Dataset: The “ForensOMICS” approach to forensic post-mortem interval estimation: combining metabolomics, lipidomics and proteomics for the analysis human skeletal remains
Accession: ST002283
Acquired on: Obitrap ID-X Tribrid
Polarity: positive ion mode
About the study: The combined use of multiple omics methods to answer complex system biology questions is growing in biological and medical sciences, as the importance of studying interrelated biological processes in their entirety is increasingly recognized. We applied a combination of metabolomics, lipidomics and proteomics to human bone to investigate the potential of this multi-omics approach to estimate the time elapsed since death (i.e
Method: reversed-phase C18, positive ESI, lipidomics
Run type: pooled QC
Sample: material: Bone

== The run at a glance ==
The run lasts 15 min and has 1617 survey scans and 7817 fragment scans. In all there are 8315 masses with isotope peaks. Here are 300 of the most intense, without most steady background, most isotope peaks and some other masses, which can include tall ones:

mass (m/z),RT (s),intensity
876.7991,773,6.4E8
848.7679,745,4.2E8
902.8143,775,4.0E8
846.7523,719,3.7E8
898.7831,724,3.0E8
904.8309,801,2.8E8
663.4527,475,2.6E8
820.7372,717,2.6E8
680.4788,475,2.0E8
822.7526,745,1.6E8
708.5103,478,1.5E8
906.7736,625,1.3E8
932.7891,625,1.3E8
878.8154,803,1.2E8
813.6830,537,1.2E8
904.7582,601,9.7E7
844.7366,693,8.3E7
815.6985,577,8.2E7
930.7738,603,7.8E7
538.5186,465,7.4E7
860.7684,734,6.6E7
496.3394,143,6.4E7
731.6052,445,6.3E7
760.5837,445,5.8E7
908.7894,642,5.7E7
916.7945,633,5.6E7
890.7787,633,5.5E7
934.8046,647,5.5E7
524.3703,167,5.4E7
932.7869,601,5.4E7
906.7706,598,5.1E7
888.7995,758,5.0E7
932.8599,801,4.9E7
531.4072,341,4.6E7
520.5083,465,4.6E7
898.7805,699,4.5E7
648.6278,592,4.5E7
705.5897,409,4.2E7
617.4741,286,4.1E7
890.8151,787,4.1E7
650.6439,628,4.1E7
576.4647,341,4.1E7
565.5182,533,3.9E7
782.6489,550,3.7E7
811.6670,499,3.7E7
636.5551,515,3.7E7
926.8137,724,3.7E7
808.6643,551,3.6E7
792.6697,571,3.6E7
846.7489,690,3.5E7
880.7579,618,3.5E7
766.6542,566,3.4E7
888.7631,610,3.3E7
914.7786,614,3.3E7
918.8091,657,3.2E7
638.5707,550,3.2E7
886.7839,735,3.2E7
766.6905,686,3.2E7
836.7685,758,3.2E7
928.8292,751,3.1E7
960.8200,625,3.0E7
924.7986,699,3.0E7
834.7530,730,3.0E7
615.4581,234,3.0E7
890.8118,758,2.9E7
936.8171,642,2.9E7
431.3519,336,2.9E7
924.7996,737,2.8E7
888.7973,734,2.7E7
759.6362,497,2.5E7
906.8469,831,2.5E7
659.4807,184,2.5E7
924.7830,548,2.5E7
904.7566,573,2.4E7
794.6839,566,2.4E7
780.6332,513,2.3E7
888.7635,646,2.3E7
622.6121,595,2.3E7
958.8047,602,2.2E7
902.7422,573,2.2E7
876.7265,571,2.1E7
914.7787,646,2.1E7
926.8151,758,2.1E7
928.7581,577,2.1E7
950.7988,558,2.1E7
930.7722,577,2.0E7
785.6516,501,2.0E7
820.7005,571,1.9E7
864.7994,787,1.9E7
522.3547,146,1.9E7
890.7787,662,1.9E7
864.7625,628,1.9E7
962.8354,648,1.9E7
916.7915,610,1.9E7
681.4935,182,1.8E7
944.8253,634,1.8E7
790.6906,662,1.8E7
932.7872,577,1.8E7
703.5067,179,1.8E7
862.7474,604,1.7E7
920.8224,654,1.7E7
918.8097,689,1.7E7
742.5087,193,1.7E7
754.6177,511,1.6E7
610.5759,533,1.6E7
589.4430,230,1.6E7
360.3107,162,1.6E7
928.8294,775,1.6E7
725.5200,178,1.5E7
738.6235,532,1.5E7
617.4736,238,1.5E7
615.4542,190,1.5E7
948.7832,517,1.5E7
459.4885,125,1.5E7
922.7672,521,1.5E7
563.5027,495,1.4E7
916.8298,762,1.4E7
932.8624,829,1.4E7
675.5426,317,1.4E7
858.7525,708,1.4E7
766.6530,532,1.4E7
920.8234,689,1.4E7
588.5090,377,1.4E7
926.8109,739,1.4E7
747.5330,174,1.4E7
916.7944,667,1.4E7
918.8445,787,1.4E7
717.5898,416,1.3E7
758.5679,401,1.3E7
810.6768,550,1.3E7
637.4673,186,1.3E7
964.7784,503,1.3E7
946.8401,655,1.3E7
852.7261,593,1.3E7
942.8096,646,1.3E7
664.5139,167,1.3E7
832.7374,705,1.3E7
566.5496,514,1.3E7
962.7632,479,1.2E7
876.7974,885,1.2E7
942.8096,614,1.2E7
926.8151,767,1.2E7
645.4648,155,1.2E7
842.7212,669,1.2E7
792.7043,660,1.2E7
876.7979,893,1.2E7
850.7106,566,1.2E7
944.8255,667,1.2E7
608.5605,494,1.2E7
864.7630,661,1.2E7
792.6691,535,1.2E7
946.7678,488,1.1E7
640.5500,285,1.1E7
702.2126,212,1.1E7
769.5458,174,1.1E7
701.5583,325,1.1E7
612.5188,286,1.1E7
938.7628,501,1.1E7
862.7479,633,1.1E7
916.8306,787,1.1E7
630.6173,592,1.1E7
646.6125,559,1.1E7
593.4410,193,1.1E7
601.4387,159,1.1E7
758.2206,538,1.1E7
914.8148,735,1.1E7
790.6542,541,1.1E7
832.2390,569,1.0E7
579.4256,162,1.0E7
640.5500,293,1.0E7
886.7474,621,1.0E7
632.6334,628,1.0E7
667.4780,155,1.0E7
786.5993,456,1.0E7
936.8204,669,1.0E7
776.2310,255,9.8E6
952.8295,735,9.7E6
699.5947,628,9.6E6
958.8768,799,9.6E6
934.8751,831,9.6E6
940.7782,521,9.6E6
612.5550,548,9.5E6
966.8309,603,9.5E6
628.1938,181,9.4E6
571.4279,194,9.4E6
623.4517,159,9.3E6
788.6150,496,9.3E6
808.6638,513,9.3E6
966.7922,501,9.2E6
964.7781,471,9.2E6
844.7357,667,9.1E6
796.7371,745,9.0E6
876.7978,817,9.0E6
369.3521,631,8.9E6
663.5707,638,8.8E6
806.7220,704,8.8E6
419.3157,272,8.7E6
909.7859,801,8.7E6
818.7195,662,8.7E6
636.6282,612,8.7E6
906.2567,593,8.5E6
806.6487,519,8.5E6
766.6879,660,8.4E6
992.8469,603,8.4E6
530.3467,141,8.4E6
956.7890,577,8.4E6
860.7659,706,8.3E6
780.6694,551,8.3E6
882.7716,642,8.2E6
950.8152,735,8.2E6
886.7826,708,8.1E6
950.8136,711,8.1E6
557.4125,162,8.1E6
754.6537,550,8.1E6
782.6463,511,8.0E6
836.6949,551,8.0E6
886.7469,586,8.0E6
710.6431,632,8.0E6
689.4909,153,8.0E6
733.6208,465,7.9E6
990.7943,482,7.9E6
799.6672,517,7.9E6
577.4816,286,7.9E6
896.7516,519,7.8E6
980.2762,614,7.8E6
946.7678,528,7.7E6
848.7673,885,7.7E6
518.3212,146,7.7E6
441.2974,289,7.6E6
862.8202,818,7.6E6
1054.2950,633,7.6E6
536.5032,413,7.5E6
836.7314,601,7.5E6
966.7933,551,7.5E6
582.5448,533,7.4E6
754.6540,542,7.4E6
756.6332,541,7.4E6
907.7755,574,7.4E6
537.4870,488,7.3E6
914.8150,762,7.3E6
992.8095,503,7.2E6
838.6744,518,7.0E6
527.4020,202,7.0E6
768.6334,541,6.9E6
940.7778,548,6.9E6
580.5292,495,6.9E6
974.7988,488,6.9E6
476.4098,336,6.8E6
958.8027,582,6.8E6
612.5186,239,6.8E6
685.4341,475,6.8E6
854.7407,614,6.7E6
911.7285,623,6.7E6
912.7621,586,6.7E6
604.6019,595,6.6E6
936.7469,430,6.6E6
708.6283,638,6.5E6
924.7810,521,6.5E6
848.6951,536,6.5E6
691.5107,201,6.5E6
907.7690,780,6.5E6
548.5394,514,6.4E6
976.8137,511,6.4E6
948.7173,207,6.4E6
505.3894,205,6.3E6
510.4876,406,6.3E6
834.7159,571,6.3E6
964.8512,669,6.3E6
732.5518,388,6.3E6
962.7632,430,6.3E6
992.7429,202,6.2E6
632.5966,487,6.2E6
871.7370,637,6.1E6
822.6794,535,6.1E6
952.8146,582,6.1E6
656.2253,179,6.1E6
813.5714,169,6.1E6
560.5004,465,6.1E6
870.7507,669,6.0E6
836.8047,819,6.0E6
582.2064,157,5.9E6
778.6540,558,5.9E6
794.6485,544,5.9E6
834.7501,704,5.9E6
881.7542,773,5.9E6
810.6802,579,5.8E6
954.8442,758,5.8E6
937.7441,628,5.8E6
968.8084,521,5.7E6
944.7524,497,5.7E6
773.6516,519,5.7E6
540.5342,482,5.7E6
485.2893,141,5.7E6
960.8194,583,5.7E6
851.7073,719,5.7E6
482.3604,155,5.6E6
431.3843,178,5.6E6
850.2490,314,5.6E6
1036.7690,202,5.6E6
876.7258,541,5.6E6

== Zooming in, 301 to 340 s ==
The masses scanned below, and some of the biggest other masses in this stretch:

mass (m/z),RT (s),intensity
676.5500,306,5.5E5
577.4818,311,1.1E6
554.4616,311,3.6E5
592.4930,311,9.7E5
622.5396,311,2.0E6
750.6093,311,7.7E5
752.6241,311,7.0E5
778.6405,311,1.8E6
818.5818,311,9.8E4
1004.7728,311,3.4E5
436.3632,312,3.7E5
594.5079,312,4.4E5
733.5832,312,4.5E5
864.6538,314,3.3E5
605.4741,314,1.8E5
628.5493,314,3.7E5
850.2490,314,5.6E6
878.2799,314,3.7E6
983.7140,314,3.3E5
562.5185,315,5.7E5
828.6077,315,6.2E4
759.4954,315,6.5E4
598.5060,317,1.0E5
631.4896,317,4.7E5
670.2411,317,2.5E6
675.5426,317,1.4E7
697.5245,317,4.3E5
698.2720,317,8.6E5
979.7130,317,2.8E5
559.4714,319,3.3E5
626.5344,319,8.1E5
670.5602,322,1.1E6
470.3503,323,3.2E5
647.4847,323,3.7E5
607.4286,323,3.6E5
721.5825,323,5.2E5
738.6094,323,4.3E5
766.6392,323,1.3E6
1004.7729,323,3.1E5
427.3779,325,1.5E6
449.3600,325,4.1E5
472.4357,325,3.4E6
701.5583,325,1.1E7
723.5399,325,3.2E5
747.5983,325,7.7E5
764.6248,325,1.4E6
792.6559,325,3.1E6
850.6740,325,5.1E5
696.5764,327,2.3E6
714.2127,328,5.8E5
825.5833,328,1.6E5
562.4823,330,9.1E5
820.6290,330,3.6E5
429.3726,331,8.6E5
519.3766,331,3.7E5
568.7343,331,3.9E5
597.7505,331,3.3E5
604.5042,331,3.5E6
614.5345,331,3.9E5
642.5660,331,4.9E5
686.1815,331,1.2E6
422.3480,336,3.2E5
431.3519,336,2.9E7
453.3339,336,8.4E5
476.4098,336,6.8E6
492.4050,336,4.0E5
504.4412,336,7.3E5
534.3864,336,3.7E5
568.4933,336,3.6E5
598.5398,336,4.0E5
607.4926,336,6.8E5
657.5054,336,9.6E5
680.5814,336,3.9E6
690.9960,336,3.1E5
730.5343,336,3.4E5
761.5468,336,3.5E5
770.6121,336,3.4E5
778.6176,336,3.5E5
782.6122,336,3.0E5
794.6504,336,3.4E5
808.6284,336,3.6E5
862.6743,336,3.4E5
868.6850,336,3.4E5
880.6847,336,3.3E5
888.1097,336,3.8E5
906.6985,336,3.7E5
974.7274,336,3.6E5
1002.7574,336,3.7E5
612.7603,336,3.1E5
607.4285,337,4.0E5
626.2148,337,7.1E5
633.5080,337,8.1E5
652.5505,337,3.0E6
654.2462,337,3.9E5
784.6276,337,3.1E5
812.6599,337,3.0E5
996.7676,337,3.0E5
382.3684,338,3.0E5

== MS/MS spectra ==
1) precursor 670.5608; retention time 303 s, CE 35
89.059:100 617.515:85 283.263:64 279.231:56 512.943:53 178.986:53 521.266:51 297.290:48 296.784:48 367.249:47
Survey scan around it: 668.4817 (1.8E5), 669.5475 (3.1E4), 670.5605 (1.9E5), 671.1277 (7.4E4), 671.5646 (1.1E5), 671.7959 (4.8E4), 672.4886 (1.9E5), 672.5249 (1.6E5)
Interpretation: Ion formula probably C39H76NO7+. This scan alone may not settle the call.

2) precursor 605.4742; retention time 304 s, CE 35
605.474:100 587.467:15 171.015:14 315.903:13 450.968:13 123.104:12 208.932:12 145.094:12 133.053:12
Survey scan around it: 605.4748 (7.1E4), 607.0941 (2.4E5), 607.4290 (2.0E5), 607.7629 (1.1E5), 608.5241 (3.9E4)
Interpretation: Ion formula probably C37H65O6+. This scan alone may not settle the call.

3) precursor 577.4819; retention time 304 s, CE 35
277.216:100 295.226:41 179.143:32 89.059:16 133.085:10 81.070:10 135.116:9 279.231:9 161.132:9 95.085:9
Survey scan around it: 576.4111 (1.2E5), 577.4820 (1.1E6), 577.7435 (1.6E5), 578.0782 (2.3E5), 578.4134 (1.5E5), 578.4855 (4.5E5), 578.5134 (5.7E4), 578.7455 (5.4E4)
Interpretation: Ion formula probably C36H65O5+.
Fragment ions:
- 81.070: C6H9+
- 95.085: C7H11+
- 135.116: C10H15+
- 161.132: C12H17+
- 179.143: C12H19O+
- 277.216: C18H29O2+
- 279.231: C18H31O2+
- 295.226: C18H31O3+

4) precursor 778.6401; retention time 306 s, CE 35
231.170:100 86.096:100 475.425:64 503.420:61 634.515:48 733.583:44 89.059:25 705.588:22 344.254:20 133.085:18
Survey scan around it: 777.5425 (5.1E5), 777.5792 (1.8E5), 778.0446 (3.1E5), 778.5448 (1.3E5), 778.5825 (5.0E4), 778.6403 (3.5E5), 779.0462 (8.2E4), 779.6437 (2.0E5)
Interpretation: Neutral losses: C2H7N to 733.583. Small ions: 133.085 C6H13O3+, 89.059 C4H9O2+, 86.096 C5H12N+. Commonly read as 133.085 (polyethylene glycol unit), 89.059 (polyethylene glycol unit), though other structures fit. The spectrum may be mixed.

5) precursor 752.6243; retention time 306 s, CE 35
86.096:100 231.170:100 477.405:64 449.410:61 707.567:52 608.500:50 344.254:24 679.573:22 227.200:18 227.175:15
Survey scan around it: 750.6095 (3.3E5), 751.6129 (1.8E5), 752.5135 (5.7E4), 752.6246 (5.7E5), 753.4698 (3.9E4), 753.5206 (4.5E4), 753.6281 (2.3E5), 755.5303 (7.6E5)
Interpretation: Neutral losses: C2H7N to 707.567. Small ions: 86.096 C5H12N+. Commonly read as 86.096 (leucine or isoleucine immonium), though other structures fit.

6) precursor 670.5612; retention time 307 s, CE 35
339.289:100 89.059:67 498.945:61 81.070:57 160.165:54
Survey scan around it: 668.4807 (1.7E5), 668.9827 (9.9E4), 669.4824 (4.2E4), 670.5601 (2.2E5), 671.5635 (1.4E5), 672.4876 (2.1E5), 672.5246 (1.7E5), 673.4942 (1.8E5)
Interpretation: Ion formula probably C39H76NO7+. This scan alone may not settle the call.
Fragment ions:
- 81.070: C6H9+
- 339.289: C21H39O3+

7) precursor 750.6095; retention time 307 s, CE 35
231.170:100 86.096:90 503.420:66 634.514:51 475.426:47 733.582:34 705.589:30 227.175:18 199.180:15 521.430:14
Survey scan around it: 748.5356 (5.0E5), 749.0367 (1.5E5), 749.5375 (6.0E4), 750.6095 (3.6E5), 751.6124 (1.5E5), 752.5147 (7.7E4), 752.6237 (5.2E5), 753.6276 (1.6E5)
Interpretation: Neutral losses: NH3 to 733.582, CH3NO to 705.589. Small ions: 86.096 C5H12N+. Commonly read as 86.096 (leucine or isoleucine immonium), though other structures fit.

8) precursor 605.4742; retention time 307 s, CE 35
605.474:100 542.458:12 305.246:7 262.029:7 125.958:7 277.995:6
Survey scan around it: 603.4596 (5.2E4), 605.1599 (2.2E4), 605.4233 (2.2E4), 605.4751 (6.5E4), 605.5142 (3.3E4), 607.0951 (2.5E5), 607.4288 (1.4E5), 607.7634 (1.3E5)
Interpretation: Ion formula probably C37H65O6+. This scan alone may not settle the call. The spectrum may be mixed.

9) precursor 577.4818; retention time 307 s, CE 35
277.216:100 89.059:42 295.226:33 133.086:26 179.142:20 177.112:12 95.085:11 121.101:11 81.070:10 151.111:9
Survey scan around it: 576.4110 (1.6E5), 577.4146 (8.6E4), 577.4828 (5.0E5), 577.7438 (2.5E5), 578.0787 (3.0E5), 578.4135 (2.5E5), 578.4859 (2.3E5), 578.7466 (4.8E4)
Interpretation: Ion formula probably C36H65O5+. This scan alone may not settle the call. The spectrum may be mixed.
Fragment ions:
- 81.070: C6H9+
- 95.085: C7H11+
- 121.101: C9H13+
- 151.111: C10H15O+
- 179.142: C12H19O+
- 277.216: C18H29O2+
- 295.226: C18H31O3+

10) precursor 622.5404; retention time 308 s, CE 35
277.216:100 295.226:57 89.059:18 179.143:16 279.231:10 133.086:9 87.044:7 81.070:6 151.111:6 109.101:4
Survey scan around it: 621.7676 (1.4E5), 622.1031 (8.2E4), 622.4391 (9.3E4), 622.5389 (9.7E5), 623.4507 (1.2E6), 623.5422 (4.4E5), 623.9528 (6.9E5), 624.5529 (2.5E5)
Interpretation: Tentative formulas, best first: C38H72NO5+, score 0.84. If right, neutral C38H68O5, [M+NH4]+. Assuming C38H72NO5+: peaks explained: 295.226 C18H31O3+, 279.231 C18H31O2+, 277.216 C18H29O2+, 179.143 C12H19O+, 151.111 C10H15O+, 109.101 C8H13+, 87.044 C4H7O2+, 81.070 C6H9+.

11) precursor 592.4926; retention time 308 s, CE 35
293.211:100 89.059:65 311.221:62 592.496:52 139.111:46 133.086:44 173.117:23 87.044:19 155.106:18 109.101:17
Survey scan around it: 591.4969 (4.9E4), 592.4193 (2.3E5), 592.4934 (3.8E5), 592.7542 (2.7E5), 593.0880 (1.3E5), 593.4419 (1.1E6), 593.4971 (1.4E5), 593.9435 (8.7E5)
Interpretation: Small ions: 173.117 C9H17O3+, 155.106 C9H15O2+, 139.111 C9H15O+, 133.086 C6H13O3+, 109.101 C8H13+, 89.059 C4H9O2+, 87.044 C4H7O2+. Commonly read as 133.086 (polyethylene glycol unit), 89.059 (polyethylene glycol unit), though other structures fit. The spectrum may be mixed.

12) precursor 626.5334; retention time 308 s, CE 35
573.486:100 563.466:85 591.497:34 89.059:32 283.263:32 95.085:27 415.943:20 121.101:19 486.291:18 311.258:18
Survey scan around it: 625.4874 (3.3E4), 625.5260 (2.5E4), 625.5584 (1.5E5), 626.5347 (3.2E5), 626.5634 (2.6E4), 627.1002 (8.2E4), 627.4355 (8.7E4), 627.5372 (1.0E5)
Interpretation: Ion formula probably C37H72NO6+.
Fragment ions:
- 95.085: C7H11+
- 121.101: C9H13+
- 283.263: C18H35O2+
- 563.466: C35H63O5+
- 573.486: C37H65O4+ (2 H2O + NH3 lost)
- 591.497: C37H67O5+ (H2O + NH3 lost)
Candidates for C37H68O6 [M+NH4]+, with the chance of each:
- CCCCCCCCCCC(O)C1CCC(C(O)CCCCCC(O)CCCCCCCCCCC2=CC(C)OC2=O)O1 (0.12)
- CCCCCCCCCCCCC=CCCC(O)C(O)CCCCCCC(O)CCCCCC1CC(CC(C)=O)C(=O)O1 (0.09)
- 4-deoxyannomontacin, CCCCCCCCCCCCC(O)C1CCC(C(O)CCCCCCC(O)CCCCCCCC2=CC(C)OC2=O)O1 (0.05)
- Tonkinecin, CCCCCCCCCCCCC(O)C1CCC(C(O)CCCCCCCCCCCC(O)CCC2=CC(C)OC2=O)O1 (0.05)
- not listed (0.69)

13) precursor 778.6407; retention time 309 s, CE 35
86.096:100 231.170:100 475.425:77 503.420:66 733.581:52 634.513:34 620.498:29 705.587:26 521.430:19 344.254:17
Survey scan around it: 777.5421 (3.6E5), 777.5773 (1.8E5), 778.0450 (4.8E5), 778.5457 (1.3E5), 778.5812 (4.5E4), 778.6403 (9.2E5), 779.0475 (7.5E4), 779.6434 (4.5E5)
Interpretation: Neutral losses: C2H7N to 733.581. Small ions: 86.096 C5H12N+.

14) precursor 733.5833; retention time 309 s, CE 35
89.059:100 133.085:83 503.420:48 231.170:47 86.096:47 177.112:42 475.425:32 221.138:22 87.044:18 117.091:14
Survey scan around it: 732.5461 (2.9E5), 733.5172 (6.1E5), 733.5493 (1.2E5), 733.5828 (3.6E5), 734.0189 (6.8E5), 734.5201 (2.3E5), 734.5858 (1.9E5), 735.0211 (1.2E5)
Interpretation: Small ions: 133.085 C6H13O3+, 117.091 C6H13O2+, 89.059 C4H9O2+, 87.044 C4H7O2+, 86.096 C5H12N+. Commonly read as 133.085 (polyethylene glycol unit), 89.059 (polyethylene glycol unit), 86.096 (leucine or isoleucine immonium), though other structures fit. The spectrum may be mixed.

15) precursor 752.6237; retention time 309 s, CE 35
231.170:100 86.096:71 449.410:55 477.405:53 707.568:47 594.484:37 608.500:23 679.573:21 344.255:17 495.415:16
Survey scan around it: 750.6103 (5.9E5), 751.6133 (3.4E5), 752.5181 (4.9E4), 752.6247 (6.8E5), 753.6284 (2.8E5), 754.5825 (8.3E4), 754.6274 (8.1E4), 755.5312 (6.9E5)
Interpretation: Small ions: 86.096 C5H12N+. Commonly read as 86.096 (leucine or isoleucine immonium), though other structures fit.

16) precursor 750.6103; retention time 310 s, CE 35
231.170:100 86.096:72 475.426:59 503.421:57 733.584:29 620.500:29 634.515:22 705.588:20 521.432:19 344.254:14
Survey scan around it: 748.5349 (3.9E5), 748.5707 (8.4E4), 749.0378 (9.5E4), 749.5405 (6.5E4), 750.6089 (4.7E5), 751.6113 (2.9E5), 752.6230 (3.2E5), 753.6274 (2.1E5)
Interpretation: Neutral losses: NH3 to 733.584, CH3NO to 705.588. Small ions: 86.096 C5H12N+. Commonly read as 86.096 (leucine or isoleucine immonium), though other structures fit. Tentative formulas, best first: C47H80N3O4+, score 0.15.

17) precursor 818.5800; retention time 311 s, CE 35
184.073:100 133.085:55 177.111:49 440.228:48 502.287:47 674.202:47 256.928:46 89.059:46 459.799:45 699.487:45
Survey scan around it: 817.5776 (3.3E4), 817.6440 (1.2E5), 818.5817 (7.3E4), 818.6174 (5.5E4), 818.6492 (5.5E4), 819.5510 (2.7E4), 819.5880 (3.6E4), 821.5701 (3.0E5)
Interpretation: Small ions: 133.085 C6H13O3+, 89.059 C4H9O2+. Commonly read as 133.085 (polyethylene glycol unit), 89.059 (polyethylene glycol unit), though other structures fit. The spectrum may be mixed.

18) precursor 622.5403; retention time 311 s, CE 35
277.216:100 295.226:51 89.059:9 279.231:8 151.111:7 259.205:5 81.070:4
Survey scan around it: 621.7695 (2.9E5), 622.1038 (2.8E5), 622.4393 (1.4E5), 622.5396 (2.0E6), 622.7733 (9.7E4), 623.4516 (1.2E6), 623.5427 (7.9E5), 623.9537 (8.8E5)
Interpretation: Formula only (level 4): C38H68O5, [M+NH4]+.
Fragment ions:
- 81.070: C6H9+
- 151.111: C10H15O+
- 259.205: C18H27O+
- 277.216: C18H29O2+
- 279.231: C18H31O2+
- 295.226: C18H31O3+

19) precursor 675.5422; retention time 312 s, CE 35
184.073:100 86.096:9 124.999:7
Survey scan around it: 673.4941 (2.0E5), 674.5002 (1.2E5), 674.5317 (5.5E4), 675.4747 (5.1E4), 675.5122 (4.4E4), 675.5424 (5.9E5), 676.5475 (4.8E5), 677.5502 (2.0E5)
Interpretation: Likely formula C37H75N2O6P ([M+H]+, ion C37H76N2O6P+).
Fragment ions:
- 86.096: C5H12N+
- 124.999: C2H6O4P+
- 184.073: C5H15NO4P+

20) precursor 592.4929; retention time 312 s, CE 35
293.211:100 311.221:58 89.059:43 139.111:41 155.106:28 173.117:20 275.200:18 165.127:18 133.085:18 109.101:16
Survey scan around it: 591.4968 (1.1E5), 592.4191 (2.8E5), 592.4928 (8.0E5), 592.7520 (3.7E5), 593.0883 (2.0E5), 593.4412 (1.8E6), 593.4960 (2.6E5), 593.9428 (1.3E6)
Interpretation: Ion formula probably C36H66NO5+. This scan alone may not settle the call. The spectrum may be mixed.
Fragment ions:
- 109.101: C8H13+
- 139.111: C9H15O+
- 155.106: C9H15O2+
- 165.127: C11H17O+
- 173.117: C9H17O3+
- 275.200: C18H27O2+
- 293.211: C18H29O3+
- 311.221: C18H31O4+

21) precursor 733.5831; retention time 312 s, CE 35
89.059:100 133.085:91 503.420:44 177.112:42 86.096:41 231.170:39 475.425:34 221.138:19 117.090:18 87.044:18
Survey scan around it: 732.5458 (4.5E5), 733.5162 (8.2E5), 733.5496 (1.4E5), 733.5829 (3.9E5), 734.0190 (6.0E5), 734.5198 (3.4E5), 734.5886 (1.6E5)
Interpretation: Small ions: 133.085 C6H13O3+, 117.090 C6H13O2+, 89.059 C4H9O2+, 87.044 C4H7O2+, 86.096 C5H12N+. Commonly read as 133.085 (polyethylene glycol unit), 89.059 (polyethylene glycol unit), though other structures fit. The spectrum may be mixed.

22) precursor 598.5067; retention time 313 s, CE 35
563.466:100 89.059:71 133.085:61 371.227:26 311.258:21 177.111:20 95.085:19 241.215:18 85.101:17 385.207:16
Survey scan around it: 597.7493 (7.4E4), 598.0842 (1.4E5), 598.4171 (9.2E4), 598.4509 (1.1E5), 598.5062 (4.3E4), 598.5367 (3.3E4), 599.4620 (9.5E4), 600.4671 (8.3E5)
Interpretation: Small ions: 133.085 C6H13O3+, 95.085 C7H11+, 89.059 C4H9O2+, 85.101 C6H13+. Commonly read as 133.085 (polyethylene glycol unit), 89.059 (polyethylene glycol unit), though other structures fit. The spectrum may be mixed.

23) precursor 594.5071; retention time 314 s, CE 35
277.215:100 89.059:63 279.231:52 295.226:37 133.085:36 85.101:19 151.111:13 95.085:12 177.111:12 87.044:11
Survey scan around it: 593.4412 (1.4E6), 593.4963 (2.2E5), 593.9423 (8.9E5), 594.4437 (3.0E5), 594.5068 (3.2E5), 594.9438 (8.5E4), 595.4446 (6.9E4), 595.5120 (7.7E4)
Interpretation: Likely formula C36H64O5 ([M+NH4]+, ion C36H68NO5+).
Fragment ions:
- 85.101: C6H13+
- 87.044: C4H7O2+
- 95.085: C7H11+
- 151.111: C10H15O+
- 277.215: C18H29O2+
- 279.231: C18H31O2+
- 295.226: C18H31O3+

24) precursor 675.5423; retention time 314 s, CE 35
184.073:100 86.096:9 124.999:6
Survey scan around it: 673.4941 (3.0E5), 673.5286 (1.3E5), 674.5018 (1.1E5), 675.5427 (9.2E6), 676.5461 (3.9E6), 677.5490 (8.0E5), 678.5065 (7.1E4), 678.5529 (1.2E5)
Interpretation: Likely formula C37H75N2O6P ([M+H]+, ion C37H76N2O6P+).
Fragment ions:
- 86.096: C5H12N+
- 124.999: C2H6O4P+
- 184.073: C5H15NO4P+

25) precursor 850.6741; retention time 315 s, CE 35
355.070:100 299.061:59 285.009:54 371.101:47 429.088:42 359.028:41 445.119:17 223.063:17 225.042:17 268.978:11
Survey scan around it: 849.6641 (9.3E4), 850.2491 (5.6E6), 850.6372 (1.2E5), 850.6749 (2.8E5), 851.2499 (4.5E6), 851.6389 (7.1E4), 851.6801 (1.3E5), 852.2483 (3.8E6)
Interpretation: Likely siloxane background ion. The spectrum may be mixed.

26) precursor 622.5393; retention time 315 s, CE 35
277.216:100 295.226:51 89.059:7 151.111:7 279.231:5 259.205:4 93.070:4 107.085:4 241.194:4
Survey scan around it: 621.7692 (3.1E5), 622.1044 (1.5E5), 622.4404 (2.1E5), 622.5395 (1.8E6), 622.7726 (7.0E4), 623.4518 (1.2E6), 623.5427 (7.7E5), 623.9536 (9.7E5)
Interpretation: Formula C38H68O5 ([M+NH4]+), rings plus double bonds: 5. No structure assigned.
Fragment ions:
- 93.070: C7H9+
- 107.085: C8H11+
- 151.111: C10H15O+
- 241.194: C18H25+
- 259.205: C18H27O+
- 277.216: C18H29O2+
- 279.231: C18H31O2+
- 295.226: C18H31O3+

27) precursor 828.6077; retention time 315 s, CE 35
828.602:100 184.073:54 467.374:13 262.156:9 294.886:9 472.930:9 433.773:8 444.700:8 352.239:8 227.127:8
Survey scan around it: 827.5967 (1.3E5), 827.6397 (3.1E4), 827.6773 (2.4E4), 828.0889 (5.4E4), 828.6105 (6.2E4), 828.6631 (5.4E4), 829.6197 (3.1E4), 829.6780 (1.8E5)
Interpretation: Unknown. The spectrum may be mixed.

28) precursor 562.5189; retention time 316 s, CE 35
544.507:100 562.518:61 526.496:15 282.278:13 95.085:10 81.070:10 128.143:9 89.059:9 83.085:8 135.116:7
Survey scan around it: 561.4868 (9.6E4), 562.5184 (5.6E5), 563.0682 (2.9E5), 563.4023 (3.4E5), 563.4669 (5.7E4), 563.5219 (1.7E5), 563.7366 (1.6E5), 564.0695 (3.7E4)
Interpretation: Ion formula probably C36H68NO3+.
Fragment ions:
- 81.070: C6H9+
- 83.085: C6H11+
- 95.085: C7H11+
- 128.143: C8H18N+
- 135.116: C10H15+
- 282.278: C18H36NO+
- 526.496: C36H64NO+ (2 H2O lost)
- 544.507: C36H66NO2+ (H2O lost)
- 562.518: C36H68NO3+ precursor

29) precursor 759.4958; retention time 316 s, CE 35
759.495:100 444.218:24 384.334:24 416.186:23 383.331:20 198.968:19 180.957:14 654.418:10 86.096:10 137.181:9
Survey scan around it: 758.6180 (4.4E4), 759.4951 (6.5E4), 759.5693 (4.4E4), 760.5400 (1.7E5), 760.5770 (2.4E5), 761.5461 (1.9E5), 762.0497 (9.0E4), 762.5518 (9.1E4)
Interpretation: Small ions: 86.096 C5H12N+. Commonly read as 86.096 (leucine or isoleucine immonium), though other structures fit.

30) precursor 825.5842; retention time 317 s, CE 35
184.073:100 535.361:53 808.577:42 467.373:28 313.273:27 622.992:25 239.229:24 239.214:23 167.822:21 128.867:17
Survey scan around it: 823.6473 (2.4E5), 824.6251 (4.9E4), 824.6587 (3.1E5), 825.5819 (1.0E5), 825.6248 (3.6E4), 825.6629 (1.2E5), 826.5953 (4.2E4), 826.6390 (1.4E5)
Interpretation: Not annotated. The spectrum may be mixed.

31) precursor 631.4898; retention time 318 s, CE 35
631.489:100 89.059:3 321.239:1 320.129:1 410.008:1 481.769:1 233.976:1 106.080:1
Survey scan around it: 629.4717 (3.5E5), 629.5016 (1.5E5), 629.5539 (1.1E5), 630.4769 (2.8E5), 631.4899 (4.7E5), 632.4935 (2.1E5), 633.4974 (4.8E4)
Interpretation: Composition C37H68NaO6+; not identified further. This scan alone may not settle the call.

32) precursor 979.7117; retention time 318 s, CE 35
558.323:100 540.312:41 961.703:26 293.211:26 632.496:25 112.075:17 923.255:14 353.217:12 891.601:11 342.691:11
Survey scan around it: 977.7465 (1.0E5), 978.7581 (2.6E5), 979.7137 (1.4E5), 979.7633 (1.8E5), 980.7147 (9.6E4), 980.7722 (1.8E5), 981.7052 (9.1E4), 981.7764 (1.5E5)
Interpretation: Small ions: 112.075 C6H10NO+. The spectrum may be mixed.

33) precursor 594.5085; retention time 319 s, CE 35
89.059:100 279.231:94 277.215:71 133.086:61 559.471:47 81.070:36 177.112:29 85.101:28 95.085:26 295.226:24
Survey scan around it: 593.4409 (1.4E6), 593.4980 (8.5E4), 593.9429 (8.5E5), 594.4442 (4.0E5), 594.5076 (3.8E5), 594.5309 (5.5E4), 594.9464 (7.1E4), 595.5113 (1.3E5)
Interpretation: Likely formula C36H64O5 ([M+NH4]+, ion C36H68NO5+).
Fragment ions:
- 81.070: C6H9+
- 85.101: C6H13+
- 95.085: C7H11+
- 277.215: C18H29O2+
- 279.231: C18H31O2+
- 295.226: C18H31O3+
- 559.471: C36H63O4+ (H2O + NH3 lost)

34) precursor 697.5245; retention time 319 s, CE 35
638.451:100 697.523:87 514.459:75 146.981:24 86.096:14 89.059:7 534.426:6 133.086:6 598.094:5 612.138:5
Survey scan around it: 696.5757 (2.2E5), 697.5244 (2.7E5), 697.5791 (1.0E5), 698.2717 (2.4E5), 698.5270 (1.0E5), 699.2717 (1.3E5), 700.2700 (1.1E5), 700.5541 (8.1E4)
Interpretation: Elutes with scan 19, and together they fit one molecule, C37H75N2O6P, as [M+H]+ there and [M+Na]+ here. Lipid SM 32:1;O2 (C37H75N2O6P, [M+Na]+); chains and positions are not fixed.
Fragment ions:
- 86.096: C5H12N+
- 146.981: C2H5NaO4P+
- 638.451: C34H66NNaO6P+ (C3H9N lost)
- 697.523: C37H75N2NaO6P+ precursor

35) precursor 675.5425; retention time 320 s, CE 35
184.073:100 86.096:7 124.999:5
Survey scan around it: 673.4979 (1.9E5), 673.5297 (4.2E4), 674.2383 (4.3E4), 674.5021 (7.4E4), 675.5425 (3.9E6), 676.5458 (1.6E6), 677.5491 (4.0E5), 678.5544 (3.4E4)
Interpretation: Appears at about the same time as scan 34, and the two masses fit one molecule, C37H75N2O6P, as [M+Na]+ there and [M+H]+ here. That would make the ion C37H76N2O6P+.
Fragment ions:
- 86.096: C5H12N+
- 124.999: C2H6O4P+
- 184.073: C5H15NO4P+

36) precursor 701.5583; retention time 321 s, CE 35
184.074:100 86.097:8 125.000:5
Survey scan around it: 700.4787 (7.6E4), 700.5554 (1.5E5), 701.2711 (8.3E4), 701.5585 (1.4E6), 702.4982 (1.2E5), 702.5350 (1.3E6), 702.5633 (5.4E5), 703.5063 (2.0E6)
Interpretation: Lipid SM 34:2;O2 (C39H77N2O6P, [M+H]+); chains and positions are not fixed.
Fragment ions:
- 86.097: C5H12N+
- 125.000: C2H6O4P+

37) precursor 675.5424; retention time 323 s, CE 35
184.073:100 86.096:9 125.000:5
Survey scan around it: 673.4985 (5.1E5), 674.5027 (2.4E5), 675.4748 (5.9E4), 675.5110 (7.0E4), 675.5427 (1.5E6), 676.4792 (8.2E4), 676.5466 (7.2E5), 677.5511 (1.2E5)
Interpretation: Appears at about the same time as scan 34, and the two masses fit one molecule, C37H75N2O6P, as [M+Na]+ there and [M+H]+ here. The ion is then C37H76N2O6P+.
Fragment ions:
- 86.096: C5H12N+
- 125.000: C2H6O4P+
- 184.073: C5H15NO4P+

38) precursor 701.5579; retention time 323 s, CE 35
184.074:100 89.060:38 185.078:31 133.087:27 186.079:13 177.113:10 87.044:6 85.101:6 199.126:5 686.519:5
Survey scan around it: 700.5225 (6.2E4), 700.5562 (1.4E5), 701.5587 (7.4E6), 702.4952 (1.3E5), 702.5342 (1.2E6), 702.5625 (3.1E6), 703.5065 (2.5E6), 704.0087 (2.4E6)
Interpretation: Lipid SM 34:2;O2 (C39H77N2O6P, [M+H]+); chains and positions are not fixed.
Fragment ions:
- 85.101: C6H13+
- 87.044: C4H7O2+

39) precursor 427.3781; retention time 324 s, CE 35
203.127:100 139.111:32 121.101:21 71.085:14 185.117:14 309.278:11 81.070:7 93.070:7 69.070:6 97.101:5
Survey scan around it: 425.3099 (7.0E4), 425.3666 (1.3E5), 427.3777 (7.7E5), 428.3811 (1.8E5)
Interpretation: Likely formula C26H50O4 ([M+H]+, ion C26H51O4+).
Fragment ions:
- 69.070: C5H9+
- 71.085: C5H11+
- 81.070: C6H9+
- 93.070: C7H9+
- 97.101: C7H13+
- 121.101: C9H13+
- 139.111: C9H15O+
- 185.117: C10H17O3+
- 203.127: C10H19O4+
- 309.278: C20H37O2+ (C6H14O2 lost)
Candidates for C26H50O4 [M+H]+, with the chance of each:
- bis (2ethylhexyl) sebacate, CCCCC(CC)COC(=O)CCCCCCCCC(=O)OCC(CC)CCCC (0.11)
- Dioctyl sebacate, CCCCCCCCOC(=O)CCCCCCCCC(=O)OCCCCCCCC (0.08)
- not listed (0.81)

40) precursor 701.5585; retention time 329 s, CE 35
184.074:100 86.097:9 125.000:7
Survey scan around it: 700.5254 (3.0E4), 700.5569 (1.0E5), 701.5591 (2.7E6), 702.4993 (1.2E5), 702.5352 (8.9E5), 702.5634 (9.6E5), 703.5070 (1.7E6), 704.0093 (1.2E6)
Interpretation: Lipid SM 34:2;O2 (C39H77N2O6P, [M+H]+); chains and positions are not fixed.
Fragment ions:
- 86.097: C5H12N+
- 125.000: C2H6O4P+

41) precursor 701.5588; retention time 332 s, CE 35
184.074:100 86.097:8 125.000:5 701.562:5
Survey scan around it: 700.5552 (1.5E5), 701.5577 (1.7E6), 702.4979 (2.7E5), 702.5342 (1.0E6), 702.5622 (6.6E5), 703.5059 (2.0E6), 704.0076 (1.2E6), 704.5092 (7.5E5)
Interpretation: Lipid SM 34:2;O2 (C39H77N2O6P, [M+H]+); chains and positions are not fixed.
Fragment ions:
- 86.097: C5H12N+
- 125.000: C2H6O4P+
- 701.562: C39H78N2O6P+ precursor

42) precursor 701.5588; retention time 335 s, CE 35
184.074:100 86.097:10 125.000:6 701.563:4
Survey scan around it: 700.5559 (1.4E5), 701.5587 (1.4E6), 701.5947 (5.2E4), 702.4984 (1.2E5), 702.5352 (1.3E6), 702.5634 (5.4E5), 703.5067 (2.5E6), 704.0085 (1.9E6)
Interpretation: Lipid SM 34:2;O2 (C39H77N2O6P, [M+H]+); chains and positions are not fixed.
Fragment ions:
- 86.097: C5H12N+
- 125.000: C2H6O4P+
- 701.563: C39H78N2O6P+ precursor

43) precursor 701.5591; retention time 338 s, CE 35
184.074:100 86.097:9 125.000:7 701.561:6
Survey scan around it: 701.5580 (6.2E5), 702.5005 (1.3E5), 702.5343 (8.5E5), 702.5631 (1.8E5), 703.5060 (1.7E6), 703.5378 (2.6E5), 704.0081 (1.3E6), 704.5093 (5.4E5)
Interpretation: Lipid SM 34:2;O2 (C39H77N2O6P, [M+H]+); chains and positions are not fixed.
Fragment ions:
- 86.097: C5H12N+
- 125.000: C2H6O4P+
- 701.561: C39H78N2O6P+ precursor

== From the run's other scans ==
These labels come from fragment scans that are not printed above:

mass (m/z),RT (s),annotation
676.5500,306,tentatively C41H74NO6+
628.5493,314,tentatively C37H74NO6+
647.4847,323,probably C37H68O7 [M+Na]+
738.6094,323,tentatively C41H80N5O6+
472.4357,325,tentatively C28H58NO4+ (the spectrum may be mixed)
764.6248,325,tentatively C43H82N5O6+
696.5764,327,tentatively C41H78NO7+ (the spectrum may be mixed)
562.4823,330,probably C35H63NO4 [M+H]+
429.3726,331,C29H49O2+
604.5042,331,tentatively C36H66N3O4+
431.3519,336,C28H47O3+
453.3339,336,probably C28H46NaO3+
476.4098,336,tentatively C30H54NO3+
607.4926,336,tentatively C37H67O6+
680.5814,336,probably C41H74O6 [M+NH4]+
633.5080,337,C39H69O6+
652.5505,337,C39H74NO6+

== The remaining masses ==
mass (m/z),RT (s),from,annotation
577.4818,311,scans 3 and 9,tentatively C36H65O5+
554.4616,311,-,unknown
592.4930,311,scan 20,tentatively C36H66NO5+ (the spectrum may be mixed)
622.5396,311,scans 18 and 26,probably C38H68O5 [M+NH4]+
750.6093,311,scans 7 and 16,unknown
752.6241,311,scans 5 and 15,unknown
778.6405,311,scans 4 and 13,unknown
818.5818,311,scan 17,unknown
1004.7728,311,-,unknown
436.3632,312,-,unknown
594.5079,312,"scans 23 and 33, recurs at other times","probably C36H64O5 [M+NH4]+ (perhaps background, or a peak's tail)"
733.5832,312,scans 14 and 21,unknown
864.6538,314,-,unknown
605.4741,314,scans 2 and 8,tentatively C37H65O6+
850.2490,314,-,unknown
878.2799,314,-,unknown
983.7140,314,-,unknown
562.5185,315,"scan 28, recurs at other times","tentatively C36H68NO3+ (perhaps background, or a peak's tail)"
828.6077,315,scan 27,unknown
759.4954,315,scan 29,unknown
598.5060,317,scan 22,unknown
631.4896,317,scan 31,probably C37H68NaO6+
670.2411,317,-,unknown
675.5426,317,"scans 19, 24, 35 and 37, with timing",probably [M+H]+ of the molecule that gives 697.5245 (SM 32:1;O2)
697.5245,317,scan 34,"SM 32:1;O2, C37H75N2O6P [M+Na]+"
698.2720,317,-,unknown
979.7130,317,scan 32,unknown
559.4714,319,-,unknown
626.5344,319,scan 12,tentatively C37H72NO6+
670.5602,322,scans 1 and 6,tentatively C39H76NO7+
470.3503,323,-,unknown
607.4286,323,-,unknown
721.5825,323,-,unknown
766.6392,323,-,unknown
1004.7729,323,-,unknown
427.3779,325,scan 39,probably C26H50O4 [M+H]+
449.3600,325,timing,probably [M+Na]+ of the molecule that gives 427.3779 (C26H50O4)
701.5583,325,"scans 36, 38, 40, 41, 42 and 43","SM 34:2;O2, C39H77N2O6P [M+H]+"
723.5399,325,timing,probably [M+Na]+ of the molecule that gives 701.5583 (SM 34:2;O2)
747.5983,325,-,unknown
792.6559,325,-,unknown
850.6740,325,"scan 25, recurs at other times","probably a siloxane background ion (perhaps background, or a peak's tail)"
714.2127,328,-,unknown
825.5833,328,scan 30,unknown
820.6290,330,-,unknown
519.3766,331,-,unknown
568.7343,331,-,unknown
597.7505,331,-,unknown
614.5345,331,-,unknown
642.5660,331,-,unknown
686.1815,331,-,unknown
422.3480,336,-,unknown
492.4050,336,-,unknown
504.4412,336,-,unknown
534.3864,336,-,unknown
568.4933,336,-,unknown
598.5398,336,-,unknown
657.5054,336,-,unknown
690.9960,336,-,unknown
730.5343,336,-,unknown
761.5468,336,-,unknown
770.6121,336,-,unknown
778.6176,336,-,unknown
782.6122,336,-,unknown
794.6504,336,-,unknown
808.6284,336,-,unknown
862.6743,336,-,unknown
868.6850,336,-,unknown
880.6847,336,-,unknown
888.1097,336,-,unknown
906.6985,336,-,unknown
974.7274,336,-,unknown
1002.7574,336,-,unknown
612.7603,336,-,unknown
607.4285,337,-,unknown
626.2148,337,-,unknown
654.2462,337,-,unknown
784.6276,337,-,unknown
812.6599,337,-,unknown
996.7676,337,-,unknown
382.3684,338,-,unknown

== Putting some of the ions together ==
- At 317 s, 2 masses probably come from one molecule, SM 32:1;O2 (C37H75N2O6P): 697.5245 [M+Na]+ and 675.5426 [M+H]+.
- At 325 s, 2 masses probably come from one molecule, C26H50O4: 427.3779 [M+H]+ and 449.3600 [M+Na]+.
- At 325 s, 2 masses probably come from one molecule, SM 34:2;O2 (C39H77N2O6P): 701.5583 [M+H]+ and 723.5399 [M+Na]+.